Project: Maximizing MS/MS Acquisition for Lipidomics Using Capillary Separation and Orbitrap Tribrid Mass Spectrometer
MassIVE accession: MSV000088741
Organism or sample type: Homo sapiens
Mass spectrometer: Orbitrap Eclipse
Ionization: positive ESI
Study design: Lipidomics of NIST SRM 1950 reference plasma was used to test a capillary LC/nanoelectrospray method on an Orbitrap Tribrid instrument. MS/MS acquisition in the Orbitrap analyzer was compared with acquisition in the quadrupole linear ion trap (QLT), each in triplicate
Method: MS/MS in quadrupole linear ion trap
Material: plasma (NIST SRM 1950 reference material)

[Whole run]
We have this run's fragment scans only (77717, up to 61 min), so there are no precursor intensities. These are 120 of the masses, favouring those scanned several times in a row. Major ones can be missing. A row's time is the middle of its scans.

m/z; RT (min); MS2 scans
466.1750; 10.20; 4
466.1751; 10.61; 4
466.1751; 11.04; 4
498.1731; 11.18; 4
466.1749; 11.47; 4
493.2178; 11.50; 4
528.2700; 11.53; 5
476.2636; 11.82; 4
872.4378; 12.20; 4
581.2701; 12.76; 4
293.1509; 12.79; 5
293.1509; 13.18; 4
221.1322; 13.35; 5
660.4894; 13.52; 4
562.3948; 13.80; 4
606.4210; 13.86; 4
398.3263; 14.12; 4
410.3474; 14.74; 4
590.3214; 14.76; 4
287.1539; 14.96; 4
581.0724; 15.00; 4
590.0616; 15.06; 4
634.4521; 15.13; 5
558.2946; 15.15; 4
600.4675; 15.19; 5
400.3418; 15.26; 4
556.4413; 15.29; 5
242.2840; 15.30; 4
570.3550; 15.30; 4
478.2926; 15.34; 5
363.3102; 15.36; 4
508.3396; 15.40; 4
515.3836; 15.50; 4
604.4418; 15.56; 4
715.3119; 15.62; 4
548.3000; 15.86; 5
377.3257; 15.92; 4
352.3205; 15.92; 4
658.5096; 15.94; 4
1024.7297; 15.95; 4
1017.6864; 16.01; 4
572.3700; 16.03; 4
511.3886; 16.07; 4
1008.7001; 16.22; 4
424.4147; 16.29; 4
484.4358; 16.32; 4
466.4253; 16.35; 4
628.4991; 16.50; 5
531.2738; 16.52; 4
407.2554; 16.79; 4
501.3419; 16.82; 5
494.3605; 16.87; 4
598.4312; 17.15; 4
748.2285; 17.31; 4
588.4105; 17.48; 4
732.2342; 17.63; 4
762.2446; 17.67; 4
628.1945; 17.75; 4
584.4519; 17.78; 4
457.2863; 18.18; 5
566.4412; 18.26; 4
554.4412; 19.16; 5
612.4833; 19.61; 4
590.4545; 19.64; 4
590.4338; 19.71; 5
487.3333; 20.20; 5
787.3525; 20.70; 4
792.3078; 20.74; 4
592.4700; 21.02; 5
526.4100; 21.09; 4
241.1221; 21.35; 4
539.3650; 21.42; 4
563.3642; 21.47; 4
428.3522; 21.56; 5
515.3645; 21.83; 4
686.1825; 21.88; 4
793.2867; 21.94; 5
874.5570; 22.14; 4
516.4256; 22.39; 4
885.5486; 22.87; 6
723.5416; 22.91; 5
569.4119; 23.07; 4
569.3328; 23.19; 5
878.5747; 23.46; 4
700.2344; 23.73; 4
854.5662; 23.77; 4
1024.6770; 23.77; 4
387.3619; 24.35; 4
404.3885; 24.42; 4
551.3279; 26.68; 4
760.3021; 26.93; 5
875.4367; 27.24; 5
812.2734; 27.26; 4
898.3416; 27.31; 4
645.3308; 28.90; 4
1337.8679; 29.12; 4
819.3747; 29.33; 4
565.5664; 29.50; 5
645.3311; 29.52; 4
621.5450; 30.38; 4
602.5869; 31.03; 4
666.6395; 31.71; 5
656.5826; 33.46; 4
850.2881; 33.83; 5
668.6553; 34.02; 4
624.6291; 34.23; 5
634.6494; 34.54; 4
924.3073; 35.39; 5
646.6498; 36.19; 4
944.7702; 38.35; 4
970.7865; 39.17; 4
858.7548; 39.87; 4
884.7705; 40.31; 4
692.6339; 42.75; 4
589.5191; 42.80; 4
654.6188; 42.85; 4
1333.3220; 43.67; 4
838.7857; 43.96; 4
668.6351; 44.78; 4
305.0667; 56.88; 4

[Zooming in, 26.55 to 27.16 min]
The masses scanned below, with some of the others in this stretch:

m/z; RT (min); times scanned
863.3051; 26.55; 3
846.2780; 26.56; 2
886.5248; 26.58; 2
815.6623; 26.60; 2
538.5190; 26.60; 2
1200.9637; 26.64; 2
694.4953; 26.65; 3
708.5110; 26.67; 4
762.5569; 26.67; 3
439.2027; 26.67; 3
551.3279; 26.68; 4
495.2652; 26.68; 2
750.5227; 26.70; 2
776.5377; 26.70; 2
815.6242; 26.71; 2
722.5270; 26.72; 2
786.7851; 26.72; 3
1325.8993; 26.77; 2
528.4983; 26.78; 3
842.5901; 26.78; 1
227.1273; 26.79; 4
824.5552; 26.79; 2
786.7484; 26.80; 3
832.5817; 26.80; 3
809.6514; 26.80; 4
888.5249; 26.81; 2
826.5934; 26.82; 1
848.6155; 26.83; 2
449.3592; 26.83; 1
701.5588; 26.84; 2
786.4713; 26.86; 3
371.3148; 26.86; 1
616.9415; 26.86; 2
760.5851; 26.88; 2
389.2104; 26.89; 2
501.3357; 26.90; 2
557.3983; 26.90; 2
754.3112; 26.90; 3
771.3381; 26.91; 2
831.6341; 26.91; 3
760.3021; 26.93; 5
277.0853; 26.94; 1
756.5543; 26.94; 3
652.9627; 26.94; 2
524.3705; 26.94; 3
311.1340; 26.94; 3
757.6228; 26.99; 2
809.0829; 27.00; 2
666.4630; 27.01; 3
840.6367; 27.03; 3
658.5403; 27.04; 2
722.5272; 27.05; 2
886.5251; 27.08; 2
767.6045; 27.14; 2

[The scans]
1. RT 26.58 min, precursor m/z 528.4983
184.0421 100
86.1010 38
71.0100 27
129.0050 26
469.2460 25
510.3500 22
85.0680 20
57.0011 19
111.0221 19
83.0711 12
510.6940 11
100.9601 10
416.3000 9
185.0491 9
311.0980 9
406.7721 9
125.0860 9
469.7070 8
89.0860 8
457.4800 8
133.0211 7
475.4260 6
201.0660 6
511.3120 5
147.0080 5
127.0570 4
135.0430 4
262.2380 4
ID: Best ion formula, uncertain: C32H66NO4+.

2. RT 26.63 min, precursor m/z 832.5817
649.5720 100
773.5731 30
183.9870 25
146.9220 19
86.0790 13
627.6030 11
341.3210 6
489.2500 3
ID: Likely formula C46H84NO8P ([M+Na]+, ion C46H84NNaO8P+). Estimated probability 0.89. Class: Glycerophospholipids. A better scan would help confirm this.
Assigned peaks:
627.6030 C41H80NaO2+
649.5720 C39H78NaO5+

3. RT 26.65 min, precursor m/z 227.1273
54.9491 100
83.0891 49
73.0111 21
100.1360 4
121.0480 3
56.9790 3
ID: Ion formula C12H19O4+; adduct and structure open. A better scan would help confirm this. Much of the strong signal is not assigned to this ion.

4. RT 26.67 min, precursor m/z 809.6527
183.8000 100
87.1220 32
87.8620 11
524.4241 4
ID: Best ion formula, uncertain: C47H90N2O6P+. This ion alone may not settle the call. Much of the strong signal is not assigned to this ion.

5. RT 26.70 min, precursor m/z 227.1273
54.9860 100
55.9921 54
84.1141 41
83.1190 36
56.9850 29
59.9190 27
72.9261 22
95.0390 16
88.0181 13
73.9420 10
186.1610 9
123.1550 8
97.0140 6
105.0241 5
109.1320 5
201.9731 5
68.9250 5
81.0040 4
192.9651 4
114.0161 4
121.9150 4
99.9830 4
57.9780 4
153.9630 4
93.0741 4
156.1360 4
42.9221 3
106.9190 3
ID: Best ion formula, uncertain: C12H19O4+. A better scan would help confirm this. Much of the strong signal is not assigned to this ion.

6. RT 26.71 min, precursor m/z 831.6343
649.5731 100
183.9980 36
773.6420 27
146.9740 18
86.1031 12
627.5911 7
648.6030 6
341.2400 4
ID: Ion formula C47H89N2NaO6P+; adduct and structure open. A better scan would help confirm this.

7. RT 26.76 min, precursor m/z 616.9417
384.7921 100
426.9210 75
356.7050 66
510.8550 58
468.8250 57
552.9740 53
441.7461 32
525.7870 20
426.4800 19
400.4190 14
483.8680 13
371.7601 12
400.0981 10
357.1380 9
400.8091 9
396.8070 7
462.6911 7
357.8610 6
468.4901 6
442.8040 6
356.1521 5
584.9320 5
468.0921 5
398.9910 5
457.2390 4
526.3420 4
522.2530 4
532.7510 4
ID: Reads as inorganic or metal-containing ion. Estimated probability 0.65.

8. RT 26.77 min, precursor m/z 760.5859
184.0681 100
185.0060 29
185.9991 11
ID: Ion formula C42H83NO8P+; adduct and structure open. A better scan would help confirm this. Much of the strong signal is not assigned to this ion.

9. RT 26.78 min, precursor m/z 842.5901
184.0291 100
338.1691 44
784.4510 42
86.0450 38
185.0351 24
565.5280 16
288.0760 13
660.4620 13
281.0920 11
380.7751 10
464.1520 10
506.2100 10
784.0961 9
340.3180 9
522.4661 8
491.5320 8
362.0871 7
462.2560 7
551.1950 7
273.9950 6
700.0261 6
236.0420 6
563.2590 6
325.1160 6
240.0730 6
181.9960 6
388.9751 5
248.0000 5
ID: Best ion formula, uncertain: C46H85NO10P+.

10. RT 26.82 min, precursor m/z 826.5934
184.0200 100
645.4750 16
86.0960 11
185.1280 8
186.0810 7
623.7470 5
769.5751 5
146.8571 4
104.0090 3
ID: Best ion formula, uncertain: C44H86NNaO9P+. This ion alone may not settle the call.

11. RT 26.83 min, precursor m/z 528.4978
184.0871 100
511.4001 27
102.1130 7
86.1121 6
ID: Tentative formulas, best first: C32H66NO4+ 0.29.

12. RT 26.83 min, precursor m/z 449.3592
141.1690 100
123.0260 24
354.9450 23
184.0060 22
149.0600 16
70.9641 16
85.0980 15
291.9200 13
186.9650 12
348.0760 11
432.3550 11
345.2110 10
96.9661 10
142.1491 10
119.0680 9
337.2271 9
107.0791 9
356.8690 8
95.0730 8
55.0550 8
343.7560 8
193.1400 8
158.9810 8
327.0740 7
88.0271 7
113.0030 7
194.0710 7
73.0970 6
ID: Best ion formula, uncertain: C26H50NaO4+. This ion alone may not settle the call. Much of the strong signal is not assigned to this ion.

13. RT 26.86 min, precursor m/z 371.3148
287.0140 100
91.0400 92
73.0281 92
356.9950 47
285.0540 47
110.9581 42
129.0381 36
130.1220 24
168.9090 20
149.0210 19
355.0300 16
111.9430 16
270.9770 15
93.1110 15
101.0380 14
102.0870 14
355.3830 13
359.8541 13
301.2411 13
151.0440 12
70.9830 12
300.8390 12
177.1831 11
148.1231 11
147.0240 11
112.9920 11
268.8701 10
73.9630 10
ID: Not annotated.

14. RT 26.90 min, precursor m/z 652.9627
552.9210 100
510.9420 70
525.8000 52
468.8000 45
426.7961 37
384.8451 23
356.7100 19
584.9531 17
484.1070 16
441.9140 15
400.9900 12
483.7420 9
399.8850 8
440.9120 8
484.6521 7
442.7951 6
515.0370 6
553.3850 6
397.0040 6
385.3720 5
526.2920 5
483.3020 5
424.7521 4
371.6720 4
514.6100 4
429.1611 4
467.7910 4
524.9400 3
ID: Reads as inorganic or metal-containing ion. Estimated probability 0.65.

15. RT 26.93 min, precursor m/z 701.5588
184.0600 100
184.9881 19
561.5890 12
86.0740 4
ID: Best ion formula, uncertain: C39H78N2O6P+. A better scan would help confirm this.

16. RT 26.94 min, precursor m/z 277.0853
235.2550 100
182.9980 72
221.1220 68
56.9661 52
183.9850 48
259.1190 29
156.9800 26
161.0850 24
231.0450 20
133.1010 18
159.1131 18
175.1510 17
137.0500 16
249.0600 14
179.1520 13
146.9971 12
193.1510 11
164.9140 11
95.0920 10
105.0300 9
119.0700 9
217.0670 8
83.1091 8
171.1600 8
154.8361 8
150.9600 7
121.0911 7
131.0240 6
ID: No annotation.

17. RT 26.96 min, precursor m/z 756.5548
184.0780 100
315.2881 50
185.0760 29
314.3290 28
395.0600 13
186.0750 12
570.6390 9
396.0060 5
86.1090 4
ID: Ion formula C42H79NO8P+; adduct and structure open. Much of the strong signal is not assigned to this ion.

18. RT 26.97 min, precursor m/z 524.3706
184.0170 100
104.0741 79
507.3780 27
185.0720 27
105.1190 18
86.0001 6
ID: Best ion formula, uncertain: C26H55NO7P+. A better scan would help confirm this.

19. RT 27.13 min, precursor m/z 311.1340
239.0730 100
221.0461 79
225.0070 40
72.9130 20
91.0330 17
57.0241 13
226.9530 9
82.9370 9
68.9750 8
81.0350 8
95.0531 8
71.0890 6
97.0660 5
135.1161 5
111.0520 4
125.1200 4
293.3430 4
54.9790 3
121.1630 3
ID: Reads as siloxane background ion. A better scan would help confirm this. Estimated probability 0.93.

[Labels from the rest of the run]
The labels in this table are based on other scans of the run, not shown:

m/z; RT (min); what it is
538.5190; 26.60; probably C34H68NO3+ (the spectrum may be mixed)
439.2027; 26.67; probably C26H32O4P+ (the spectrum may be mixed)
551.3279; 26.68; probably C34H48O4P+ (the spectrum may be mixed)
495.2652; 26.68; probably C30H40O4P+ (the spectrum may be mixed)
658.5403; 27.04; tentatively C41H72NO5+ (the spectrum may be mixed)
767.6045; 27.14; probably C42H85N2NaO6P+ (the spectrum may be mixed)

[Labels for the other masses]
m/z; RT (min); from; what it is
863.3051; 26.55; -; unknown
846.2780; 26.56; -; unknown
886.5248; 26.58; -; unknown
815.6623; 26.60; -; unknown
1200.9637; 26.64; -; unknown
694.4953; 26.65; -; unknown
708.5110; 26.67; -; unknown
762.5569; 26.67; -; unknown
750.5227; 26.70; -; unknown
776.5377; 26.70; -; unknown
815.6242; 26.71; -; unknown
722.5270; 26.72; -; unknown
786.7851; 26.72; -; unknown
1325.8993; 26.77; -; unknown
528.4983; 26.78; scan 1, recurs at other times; tentatively C32H66NO4+ (perhaps background, or a peak's tail)
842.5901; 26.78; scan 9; tentatively C46H85NO10P+
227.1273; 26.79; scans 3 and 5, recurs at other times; probably C12H19O4+ (the spectrum may be mixed) (perhaps background, or a peak's tail)
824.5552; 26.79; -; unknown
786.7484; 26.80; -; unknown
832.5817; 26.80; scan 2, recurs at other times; probably C46H84NO8P [M+Na]+ (perhaps background, or a peak's tail)
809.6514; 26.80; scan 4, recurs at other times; tentatively C47H90N2O6P+ (the spectrum may be mixed) (perhaps background, or a peak's tail)
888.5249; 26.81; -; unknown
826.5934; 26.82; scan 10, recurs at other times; tentatively C44H86NNaO9P+ (perhaps background, or a peak's tail)
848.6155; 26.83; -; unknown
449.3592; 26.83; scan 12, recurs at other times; tentatively C26H50NaO4+ (the spectrum may be mixed) (perhaps background, or a peak's tail)
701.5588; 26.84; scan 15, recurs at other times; tentatively C39H78N2O6P+ (perhaps background, or a peak's tail)
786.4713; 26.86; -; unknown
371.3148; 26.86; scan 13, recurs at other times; unknown (perhaps background, or a peak's tail)
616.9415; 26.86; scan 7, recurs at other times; probably an inorganic or metal-containing ion (perhaps background, or a peak's tail)
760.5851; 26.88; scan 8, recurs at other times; probably C42H83NO8P+ (the spectrum may be mixed) (perhaps background, or a peak's tail)
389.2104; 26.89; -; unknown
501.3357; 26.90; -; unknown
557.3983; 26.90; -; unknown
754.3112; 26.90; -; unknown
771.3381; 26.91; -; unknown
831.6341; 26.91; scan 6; probably C47H89N2NaO6P+
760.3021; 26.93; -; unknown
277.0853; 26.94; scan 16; unknown
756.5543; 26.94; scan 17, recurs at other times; probably C42H79NO8P+ (the spectrum may be mixed) (perhaps background, or a peak's tail)
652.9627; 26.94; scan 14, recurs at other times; probably an inorganic or metal-containing ion (perhaps background, or a peak's tail)
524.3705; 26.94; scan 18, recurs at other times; tentatively C26H55NO7P+ (perhaps background, or a peak's tail)
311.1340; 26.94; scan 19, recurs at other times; probably a siloxane background ion (perhaps background, or a peak's tail)
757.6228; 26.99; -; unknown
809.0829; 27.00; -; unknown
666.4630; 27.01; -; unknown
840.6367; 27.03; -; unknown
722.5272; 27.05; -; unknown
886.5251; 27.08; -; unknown